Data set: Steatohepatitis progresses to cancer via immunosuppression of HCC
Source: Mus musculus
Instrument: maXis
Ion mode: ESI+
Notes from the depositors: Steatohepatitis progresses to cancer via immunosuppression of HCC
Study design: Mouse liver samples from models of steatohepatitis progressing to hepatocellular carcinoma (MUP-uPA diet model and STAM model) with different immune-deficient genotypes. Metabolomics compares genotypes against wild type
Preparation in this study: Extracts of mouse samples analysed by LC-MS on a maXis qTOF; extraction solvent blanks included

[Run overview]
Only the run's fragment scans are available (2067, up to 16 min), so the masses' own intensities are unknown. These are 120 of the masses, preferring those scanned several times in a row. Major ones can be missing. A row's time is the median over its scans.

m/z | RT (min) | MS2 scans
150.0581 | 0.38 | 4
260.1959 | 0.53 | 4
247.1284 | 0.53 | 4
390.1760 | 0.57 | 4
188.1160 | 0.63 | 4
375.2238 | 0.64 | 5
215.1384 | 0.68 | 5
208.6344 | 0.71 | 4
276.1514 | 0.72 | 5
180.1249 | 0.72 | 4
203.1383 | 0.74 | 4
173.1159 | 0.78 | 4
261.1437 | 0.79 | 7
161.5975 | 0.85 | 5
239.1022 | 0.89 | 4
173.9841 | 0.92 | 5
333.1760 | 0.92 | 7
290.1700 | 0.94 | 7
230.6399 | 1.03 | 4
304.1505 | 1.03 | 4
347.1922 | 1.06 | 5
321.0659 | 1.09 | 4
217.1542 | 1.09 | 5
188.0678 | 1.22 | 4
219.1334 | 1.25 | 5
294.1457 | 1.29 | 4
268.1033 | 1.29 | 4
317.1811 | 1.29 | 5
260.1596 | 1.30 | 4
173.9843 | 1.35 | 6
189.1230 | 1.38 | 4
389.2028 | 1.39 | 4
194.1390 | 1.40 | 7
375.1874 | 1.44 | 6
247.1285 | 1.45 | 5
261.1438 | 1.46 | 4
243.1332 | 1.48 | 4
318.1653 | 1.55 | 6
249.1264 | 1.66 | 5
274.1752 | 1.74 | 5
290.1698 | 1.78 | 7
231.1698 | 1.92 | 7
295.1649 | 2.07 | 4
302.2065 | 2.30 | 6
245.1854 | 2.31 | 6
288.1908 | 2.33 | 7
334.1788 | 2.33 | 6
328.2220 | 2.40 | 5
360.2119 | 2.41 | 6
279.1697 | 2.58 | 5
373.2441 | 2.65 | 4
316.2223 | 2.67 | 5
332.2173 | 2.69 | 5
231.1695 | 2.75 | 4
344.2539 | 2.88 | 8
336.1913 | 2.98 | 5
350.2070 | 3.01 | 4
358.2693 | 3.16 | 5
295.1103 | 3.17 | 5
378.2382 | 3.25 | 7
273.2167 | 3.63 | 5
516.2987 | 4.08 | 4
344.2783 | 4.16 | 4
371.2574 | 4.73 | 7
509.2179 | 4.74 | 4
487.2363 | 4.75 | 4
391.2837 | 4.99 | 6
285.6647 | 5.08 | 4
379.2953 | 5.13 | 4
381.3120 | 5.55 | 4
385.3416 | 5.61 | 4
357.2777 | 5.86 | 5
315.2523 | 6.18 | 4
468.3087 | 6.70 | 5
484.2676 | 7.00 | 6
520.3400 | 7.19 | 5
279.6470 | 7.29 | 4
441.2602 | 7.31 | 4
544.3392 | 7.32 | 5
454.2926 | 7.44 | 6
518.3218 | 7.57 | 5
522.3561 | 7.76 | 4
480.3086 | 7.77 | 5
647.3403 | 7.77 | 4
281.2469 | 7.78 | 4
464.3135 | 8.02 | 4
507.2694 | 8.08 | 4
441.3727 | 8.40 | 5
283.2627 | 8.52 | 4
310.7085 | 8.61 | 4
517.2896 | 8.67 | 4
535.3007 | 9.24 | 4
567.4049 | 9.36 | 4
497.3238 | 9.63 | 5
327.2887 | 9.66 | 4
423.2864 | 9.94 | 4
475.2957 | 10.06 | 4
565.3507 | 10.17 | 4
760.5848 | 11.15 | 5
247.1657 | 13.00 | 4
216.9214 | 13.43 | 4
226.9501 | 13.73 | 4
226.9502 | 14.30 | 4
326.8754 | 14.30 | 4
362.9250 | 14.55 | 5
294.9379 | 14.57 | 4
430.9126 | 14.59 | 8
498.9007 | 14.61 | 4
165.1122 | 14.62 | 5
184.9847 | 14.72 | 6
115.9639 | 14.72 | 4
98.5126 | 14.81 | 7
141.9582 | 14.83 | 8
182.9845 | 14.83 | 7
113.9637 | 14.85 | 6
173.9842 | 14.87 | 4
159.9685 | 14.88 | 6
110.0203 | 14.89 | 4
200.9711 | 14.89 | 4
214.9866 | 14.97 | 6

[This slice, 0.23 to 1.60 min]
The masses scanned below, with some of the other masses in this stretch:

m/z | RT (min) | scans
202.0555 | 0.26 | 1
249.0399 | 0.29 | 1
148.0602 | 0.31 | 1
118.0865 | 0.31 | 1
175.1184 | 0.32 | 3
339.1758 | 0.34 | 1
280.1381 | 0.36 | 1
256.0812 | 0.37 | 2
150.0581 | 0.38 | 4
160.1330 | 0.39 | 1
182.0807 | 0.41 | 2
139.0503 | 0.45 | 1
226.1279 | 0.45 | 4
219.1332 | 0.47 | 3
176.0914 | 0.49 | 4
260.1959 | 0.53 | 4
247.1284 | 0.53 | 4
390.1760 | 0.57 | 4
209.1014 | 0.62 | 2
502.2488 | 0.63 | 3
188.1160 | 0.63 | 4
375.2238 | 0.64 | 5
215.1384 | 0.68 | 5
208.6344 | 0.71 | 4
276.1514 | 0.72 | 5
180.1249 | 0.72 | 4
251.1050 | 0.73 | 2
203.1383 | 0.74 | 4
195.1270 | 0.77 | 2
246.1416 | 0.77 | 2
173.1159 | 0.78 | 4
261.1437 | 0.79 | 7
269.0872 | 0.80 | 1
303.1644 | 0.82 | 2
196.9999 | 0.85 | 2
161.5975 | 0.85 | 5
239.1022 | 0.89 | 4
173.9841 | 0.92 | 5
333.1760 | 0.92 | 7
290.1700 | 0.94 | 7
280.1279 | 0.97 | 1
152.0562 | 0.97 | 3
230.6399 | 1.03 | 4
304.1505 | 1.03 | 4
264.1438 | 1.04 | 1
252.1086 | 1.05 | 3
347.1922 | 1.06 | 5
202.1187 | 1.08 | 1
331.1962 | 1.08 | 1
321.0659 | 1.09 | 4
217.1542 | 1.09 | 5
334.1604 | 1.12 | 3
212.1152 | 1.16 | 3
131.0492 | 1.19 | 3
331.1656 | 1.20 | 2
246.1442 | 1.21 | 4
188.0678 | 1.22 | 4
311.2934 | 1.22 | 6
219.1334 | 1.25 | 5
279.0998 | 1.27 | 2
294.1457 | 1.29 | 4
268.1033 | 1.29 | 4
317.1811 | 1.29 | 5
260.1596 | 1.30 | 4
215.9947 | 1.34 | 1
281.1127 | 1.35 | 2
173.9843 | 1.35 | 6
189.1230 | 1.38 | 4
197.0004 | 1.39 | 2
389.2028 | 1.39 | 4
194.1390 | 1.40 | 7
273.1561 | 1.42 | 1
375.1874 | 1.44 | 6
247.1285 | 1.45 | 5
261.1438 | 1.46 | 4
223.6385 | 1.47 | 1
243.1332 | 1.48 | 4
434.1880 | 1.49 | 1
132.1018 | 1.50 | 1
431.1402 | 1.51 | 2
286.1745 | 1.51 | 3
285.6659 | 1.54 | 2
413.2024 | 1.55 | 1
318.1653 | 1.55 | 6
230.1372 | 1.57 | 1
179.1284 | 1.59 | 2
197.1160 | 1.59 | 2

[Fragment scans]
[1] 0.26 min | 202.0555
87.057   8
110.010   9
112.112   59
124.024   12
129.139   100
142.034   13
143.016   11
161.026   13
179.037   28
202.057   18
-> Losses from the precursor: C2H4O2 to 142.034. No formula scored well. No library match.

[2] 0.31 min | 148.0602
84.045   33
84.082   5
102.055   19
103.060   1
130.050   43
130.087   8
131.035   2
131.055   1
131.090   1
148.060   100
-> [M+H]+ of glutamic acid (C5H9NO4); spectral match. NC(CCC(=O)O)C(=O)O.
Peaks:
m/z 148.060 C5H10NO4+ precursor
m/z 130.050 C5H8NO3+
m/z 102.055 C4H8NO2+

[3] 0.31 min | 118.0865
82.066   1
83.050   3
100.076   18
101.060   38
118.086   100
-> The ion is C5H12NO2+.
Peaks:
m/z 118.086 C5H12NO2+ precursor
m/z 101.060 C5H9O2+
m/z 100.076 C5H10NO+

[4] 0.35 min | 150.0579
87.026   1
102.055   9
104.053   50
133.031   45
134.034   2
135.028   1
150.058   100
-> C5H11NO2S, seen as [M+H]+; assigned to Methionine, CSCCC(N)C(=O)O.
Structure candidates for C5H11NO2S [M+H]+, most likely first:
Methionine, CSCCC(N)C(=O)O 91%
other 9%
Peaks:
m/z 150.058 C5H12NO2S+ precursor
m/z 133.031 C5H9O2S+
m/z 104.053 C4H10NS+
m/z 102.055 C4H8NO2+

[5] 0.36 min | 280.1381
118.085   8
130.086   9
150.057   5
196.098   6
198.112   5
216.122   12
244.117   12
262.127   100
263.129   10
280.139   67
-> C11H22NO7+; most likely C11H21NO7 as [M+H]+. No structure assigned. Likely class: Carboxylic acids and derivatives.
Structure candidates for C11H21NO7 [M+H]+, most likely first:
N-(1-Deoxy-1-fructosyl)valine, CC(C)C(NCC1(O)OC(CO)C(O)C1O)C(=O)O 23%
CC(C)C(NCC(=O)C(O)C(O)C(O)CO)C(=O)O 12%
N-(1-deoxy-fructopyranos-1-yl)-valine betaine, CC(C)C(NCC1(O)OCC(O)C(O)C1O)C(=O)O 9%
CC(C)C(NC(C=O)C(O)C(O)C(O)CO)C(=O)O 7%
other 49%
Peaks:
m/z 280.139 C11H22NO7+ precursor
m/z 262.127 C11H20NO6+
m/z 244.117 C11H18NO5+
m/z 216.122 C10H18NO4+
m/z 198.112 C10H16NO3+
m/z 130.086 C6H12NO2+
m/z 118.085 C5H12NO2+

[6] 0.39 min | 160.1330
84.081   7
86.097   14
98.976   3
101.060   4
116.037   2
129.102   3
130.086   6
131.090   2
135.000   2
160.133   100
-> The ion is C8H18NO2+.
Peaks:
m/z 160.133 C8H18NO2+ precursor
m/z 130.086 C6H12NO2+
m/z 101.060 C5H9O2+
m/z 86.097 C5H12N+
m/z 84.081 C5H10N+

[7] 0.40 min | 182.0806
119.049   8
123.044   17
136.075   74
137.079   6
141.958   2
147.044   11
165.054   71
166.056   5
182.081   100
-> Tyrosine, C9H11NO3, [M+H]+, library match (level 2). SMILES NC(Cc1ccc(O)cc1)C(=O)O.
Peaks:
m/z 182.081 C9H12NO3+ precursor
m/z 165.054 C9H9O3+
m/z 147.044 C9H7O2+
m/z 136.075 C8H10NO+
m/z 123.044 C7H7O2+
m/z 119.049 C8H7O+

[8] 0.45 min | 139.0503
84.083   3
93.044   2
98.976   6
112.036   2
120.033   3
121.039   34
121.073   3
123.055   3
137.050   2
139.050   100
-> C6H7N2O2+; most likely C6H6N2O2 as [M+H]+. No structure assigned.
Structure candidates for C6H6N2O2 [M+H]+, most likely first:
2-aminonicotinic acid, Nc1ncccc1C(=O)O 29%
Urocanic acid, O=C(O)C=Cc1cnc[nH]1 9%
4-aminonicotinic acid, Nc1ccncc1C(=O)O 5%
other 57%
Peaks:
m/z 139.050 C6H7N2O2+ precursor
m/z 121.039 C6H5N2O+
m/z 93.044 C5H5N2+

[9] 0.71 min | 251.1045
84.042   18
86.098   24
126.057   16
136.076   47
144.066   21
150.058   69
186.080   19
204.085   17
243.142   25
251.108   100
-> Low-mass fragments fit 144.066 C6H10NO3+, 136.076 C8H10NO+. Often a marker: 136.076 (tyrosine immonium); isomers are possible. No formula scored well. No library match.

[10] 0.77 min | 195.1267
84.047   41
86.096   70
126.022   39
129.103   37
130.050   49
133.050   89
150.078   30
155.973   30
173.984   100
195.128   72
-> Low-mass fragments fit 86.096 C5H12N+. Often a marker: 86.096 (leucine or isoleucine immonium); isomers are possible. No formula scored well. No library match.

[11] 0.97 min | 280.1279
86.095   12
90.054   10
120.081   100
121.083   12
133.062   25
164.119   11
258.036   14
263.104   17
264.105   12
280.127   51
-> Ion formula probably C13H18N3O4+. Likely class: Carboxylic acids and derivatives.
Structure candidates for C13H17N3O4 [M+H]+, most likely first:
Phe-Asn, NC(=O)CC(NC(=O)C(N)Cc1ccccc1)C(=O)O 14%
other 86%
Peaks:
m/z 280.127 C13H18N3O4+ precursor
m/z 164.119 C11H16O+•
m/z 133.062 C7H7N3+•
m/z 120.081 C8H10N+
m/z 90.054 C3H8NO2+

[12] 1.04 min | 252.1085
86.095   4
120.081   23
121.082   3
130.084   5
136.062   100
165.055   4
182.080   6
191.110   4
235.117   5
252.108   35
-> C10H14N5O3+; most likely C10H13N5O3 as [M+H]+. No structure assigned.
Peaks:
m/z 252.108 C10H14N5O3+ precursor
m/z 136.062 C5H6N5+
m/z 120.081 C8H10N+

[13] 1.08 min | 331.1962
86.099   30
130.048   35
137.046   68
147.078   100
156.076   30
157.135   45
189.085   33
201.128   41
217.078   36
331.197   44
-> Low-mass fragments fit 156.076 C6H10N3O2+. No formula scored well. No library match.

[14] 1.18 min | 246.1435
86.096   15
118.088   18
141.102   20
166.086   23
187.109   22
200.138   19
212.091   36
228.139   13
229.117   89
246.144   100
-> C10H20N3O4+; most likely C10H19N3O4 as [M+H]+. No structure assigned.
Structure candidates for C10H19N3O4 [M+H]+, most likely first:
Asparaginyl-Isoleucine, CCC(C)C(NC(=O)C(N)CC(N)=O)C(=O)O 11%
Asn-Leu, CC(C)CC(NC(=O)C(N)CC(N)=O)C(=O)O 4%
other 85%
Peaks:
m/z 246.144 C10H20N3O4+ precursor
m/z 229.117 C10H17N2O4+
m/z 200.138 C9H18N3O2+
m/z 166.086 C9H12NO2+
m/z 141.102 C7H13N2O+
m/z 86.096 C5H12N+

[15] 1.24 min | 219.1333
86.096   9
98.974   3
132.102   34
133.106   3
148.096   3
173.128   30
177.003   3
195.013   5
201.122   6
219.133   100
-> C9H19N2O4+; most likely C9H18N2O4 as [M+H]+. No structure assigned.
Structure candidates for C9H18N2O4 [M+H]+, most likely first:
Serylleucine, CC(C)CC(NC(=O)C(N)CO)C(=O)O 34%
Ser-Ile, CCC(C)C(NC(=O)C(N)CO)C(=O)O 9%
other 57%
Peaks:
m/z 219.133 C9H19N2O4+ precursor
m/z 201.122 C9H17N2O3+
m/z 173.128 C8H17N2O2+
m/z 148.096 C6H14NO3+
m/z 132.102 C6H14NO2+
m/z 86.096 C5H12N+

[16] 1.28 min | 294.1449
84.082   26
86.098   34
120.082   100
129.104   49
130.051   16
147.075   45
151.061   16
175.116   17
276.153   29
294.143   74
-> Ion formula probably C14H20N3O4+.

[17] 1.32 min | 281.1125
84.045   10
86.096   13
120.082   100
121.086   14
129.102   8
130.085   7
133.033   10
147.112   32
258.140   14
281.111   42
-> C13H17N2O5+; most likely C13H16N2O5 as [M+H]+. No structure assigned.

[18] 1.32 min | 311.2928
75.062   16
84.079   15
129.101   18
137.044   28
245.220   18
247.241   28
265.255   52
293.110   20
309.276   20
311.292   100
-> No formula scored well. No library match.

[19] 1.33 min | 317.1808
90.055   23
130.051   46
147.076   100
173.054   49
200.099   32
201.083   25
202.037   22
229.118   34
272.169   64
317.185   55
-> Low-mass fragments fit 147.076 C5H11N2O3+, 90.055 C3H8NO2+. No formula scored well. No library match.

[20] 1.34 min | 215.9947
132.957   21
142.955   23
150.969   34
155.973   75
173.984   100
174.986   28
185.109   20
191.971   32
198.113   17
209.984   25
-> Reads as inorganic or metal-containing ion. A better scan would help confirm this.

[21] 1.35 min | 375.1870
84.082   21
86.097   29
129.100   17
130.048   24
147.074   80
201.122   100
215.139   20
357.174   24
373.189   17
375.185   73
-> Ion formula probably C15H27N4O7+. A better scan would help confirm this.

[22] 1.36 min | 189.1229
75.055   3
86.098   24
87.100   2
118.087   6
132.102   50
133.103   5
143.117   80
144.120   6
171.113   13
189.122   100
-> The ion is C8H17N2O3+. Likely class: Carboxylic acids and derivatives.
Peaks:
m/z 189.122 C8H17N2O3+ precursor
m/z 171.113 C8H15N2O2+
m/z 143.117 C7H15N2O+
m/z 132.102 C6H14NO2+
m/z 118.087 C5H12NO2+
m/z 75.055 C2H7N2O+

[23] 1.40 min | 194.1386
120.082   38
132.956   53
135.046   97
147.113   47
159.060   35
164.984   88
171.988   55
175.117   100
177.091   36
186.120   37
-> Low-mass fragments fit 147.113 C6H15N2O2+. No formula scored well. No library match.

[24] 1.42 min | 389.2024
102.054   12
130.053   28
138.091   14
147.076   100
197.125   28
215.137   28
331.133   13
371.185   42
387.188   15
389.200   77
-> Ion formula probably C16H29N4O7+. A better scan would help confirm this.

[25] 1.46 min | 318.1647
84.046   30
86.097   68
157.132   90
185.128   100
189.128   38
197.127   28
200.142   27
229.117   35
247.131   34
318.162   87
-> Low-mass fragments fit 86.097 C5H12N+. Often a marker: 86.097 (leucine or isoleucine immonium); isomers are possible. No formula scored well. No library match.

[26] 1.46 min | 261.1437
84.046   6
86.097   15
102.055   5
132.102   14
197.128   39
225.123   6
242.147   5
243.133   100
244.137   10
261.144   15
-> Tentatively Glu-Leu, CC(C)CC(NC(=O)C(N)CCC(=O)O)C(=O)O or a related isomer (C11H20N2O5, [M+H]+). Likely class: Carboxylic acids and derivatives.
Structure candidates for C11H20N2O5 [M+H]+, most likely first:
Glu-Leu, CC(C)CC(NC(=O)C(N)CCC(=O)O)C(=O)O 18%
glutamylisoleucine, CCC(C)C(NC(=O)C(N)CCC(=O)O)C(=O)O 14%
gamma-Glutamylleucine, CC(C)CC(NC(=O)CCC(N)C(=O)O)C(=O)O 5%
other 63%
Peaks:
m/z 261.144 C11H21N2O5+ precursor
m/z 243.133 C11H19N2O4+
m/z 225.123 C11H17N2O3+
m/z 197.128 C10H17N2O2+
m/z 132.102 C6H14NO2+
m/z 102.055 C4H8NO2+
m/z 86.097 C5H12N+

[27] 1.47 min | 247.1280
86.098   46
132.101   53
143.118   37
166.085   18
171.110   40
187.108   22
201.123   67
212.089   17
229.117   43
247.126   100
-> Losses from the precursor: H2O to 229.117, CH2O2 to 201.123, C2H4O2 to 187.108. Low-mass fragments fit 143.118 C7H15N2O+. No formula scored well. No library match.

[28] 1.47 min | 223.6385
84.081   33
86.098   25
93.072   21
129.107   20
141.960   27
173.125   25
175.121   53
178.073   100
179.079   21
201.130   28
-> No formula scored well. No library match.

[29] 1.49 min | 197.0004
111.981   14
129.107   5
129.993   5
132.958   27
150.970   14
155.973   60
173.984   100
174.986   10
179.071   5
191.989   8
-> Reads as inorganic or metal-containing ion.

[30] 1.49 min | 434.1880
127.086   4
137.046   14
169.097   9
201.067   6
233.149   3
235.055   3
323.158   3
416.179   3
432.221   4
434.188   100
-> C17H32N5O4S2+; most likely C17H31N5O4S2 as [M+H]+. No structure assigned. A better scan would help confirm this.
Peaks:
m/z 434.188 C17H32N5O4S2+ precursor
m/z 416.179 C17H30N5O3S2+
m/z 233.149 C10H21N2O4+
m/z 201.067 C6H11N5OS+•
m/z 169.097 C8H13N2O2+
m/z 137.046 C5H5N4O+
m/z 127.086 C6H11N2O+

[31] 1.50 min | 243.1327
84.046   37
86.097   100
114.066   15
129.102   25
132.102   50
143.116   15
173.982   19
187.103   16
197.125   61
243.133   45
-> Elutes with scan 26, and the two masses fit one molecule, C11H20N2O5, as [M+H]+ there and [M+H-H2O]+ here. So this ion is probably C11H19N2O4+.

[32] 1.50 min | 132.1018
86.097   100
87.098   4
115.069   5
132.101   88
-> C6H14NO2+; most likely C6H13NO2 as [M+H]+. No structure assigned. Likely class: Carboxylic acids and derivatives.
Peaks:
m/z 132.101 C6H14NO2+ precursor
m/z 86.097 C5H12N+

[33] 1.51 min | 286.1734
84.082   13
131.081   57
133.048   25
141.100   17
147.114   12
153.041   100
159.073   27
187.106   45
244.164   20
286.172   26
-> Losses from the precursor: C2H2O to 244.164. Low-mass fragments fit 131.081 C5H11N2O2+, 84.082 C5H10N+. No formula scored well. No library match.

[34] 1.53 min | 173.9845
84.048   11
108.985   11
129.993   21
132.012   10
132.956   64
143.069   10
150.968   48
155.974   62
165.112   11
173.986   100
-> Reads as inorganic or metal-containing ion. A better scan would help confirm this.

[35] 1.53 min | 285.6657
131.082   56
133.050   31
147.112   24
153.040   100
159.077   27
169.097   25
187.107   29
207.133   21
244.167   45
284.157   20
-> No formula scored well. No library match.

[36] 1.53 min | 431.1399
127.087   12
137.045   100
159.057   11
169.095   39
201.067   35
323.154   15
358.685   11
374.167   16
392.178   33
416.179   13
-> The ion is C16H23N4O10+. A better scan would help confirm this.

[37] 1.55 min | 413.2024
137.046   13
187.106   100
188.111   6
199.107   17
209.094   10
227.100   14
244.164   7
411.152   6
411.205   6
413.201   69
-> C18H29N4O7+; most likely C18H28N4O7 as [M+H]+. No structure assigned.
Structure candidates for C18H28N4O7 [M+H]+, most likely first:
CC(NC(=O)C1CCCN1C(=O)C(CCC(=O)O)NC(=O)C1CCCN1)C(=O)O (in silico) 20%
other 80%
Peaks:
m/z 413.201 C18H29N4O7+ precursor
m/z 244.164 C11H22N3O3+
m/z 209.094 C13H11N3+•
m/z 199.107 C9H15N2O3+
m/z 187.106 C8H15N2O3+
m/z 137.046 C5H5N4O+

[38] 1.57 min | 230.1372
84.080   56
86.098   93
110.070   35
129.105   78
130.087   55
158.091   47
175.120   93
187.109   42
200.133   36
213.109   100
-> Losses from the precursor: C6H10O4 to 84.080. Low-mass fragments fit 130.087 C6H12NO2+, 84.080 C5H10N+. Often a marker: 84.080 (lysine or pipecolate immonium); isomers are possible. No formula scored well. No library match.

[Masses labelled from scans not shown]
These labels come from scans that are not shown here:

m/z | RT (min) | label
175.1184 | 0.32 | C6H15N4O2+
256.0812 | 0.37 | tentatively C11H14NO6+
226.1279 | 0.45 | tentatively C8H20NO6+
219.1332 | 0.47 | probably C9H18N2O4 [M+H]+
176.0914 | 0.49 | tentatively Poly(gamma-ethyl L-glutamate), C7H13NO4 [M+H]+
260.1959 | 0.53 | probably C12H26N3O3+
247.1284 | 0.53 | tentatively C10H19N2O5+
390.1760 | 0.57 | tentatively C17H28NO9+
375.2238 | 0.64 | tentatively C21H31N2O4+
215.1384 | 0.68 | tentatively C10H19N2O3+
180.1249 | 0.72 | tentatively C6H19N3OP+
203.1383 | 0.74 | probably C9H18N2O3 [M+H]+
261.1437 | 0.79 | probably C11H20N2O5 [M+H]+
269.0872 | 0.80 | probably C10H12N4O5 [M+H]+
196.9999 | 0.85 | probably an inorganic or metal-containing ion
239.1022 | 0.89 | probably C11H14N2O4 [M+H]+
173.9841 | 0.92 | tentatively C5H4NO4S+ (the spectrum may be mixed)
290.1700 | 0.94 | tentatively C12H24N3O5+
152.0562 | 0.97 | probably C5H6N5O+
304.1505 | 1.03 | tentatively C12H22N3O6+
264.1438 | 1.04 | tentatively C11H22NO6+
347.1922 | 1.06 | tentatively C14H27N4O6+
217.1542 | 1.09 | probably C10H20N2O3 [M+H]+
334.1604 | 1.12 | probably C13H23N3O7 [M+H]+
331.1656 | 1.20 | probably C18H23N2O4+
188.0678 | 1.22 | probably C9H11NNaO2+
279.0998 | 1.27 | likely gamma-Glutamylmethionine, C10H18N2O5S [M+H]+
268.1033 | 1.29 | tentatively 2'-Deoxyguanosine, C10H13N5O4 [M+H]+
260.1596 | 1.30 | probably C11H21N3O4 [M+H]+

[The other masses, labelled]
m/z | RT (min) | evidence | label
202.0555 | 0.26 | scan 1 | not assigned
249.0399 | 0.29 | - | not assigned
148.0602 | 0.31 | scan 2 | putatively glutamic acid, C5H9NO4 [M+H]+
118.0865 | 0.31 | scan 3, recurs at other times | C5H12NO2+ (perhaps background, or a peak's tail)
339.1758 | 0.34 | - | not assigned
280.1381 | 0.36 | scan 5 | probably C11H21NO7 [M+H]+
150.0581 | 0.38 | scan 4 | Methionine, C5H11NO2S [M+H]+
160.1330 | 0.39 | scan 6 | C8H18NO2+
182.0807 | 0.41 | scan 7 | putatively Tyrosine, C9H11NO3 [M+H]+
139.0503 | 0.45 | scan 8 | probably C6H6N2O2 [M+H]+
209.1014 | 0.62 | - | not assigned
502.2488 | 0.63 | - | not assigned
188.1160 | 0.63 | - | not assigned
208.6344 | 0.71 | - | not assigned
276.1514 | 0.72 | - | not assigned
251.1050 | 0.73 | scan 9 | not assigned
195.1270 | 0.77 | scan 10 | not assigned
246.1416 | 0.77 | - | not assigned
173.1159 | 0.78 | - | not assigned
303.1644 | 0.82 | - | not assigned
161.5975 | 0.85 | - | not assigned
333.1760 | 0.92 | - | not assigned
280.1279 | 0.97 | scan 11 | tentatively C13H18N3O4+
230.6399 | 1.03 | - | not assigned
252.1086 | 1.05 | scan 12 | probably C10H13N5O3 [M+H]+
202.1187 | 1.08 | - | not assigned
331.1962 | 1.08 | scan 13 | not assigned
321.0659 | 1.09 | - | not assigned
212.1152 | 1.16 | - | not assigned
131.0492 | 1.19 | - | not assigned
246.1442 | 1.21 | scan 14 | probably C10H19N3O4 [M+H]+
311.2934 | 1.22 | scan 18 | not assigned
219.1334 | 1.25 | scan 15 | probably C9H18N2O4 [M+H]+
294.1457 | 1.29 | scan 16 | tentatively C14H20N3O4+
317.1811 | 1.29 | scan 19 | not assigned
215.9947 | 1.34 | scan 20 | probably an inorganic or metal-containing ion
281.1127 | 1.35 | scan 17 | probably C13H16N2O5 [M+H]+
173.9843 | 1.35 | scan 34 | probably an inorganic or metal-containing ion
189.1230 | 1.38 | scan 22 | C8H17N2O3+
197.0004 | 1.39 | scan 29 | probably an inorganic or metal-containing ion
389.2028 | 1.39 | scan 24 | tentatively C16H29N4O7+
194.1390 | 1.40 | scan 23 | not assigned
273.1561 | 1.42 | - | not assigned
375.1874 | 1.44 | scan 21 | tentatively C15H27N4O7+
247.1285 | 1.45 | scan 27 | not assigned
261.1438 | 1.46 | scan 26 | tentatively Glu-Leu or an isomer, C11H20N2O5 [M+H]+
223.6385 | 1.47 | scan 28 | not assigned
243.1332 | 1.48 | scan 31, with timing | probably [M+H-H2O]+ of the molecule that gives 261.1438 (tentatively Glu-Leu or an isomer)
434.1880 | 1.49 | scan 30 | probably C17H31N5O4S2 [M+H]+
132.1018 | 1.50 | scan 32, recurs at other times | probably C6H13NO2 [M+H]+ (perhaps background, or a peak's tail)
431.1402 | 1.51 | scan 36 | probably C16H23N4O10+
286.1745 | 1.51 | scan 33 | not assigned
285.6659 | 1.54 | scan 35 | not assigned
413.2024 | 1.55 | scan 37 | probably C18H28N4O7 [M+H]+
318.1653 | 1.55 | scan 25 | not assigned
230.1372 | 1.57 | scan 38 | not assigned
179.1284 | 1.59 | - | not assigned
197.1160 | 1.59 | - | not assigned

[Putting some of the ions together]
- At 1.46 min, 2 masses probably come from one molecule, tentatively Glu-Leu or an isomer (C11H20N2O5): 261.1438 [M+H]+ and 243.1332 [M+H-H2O]+.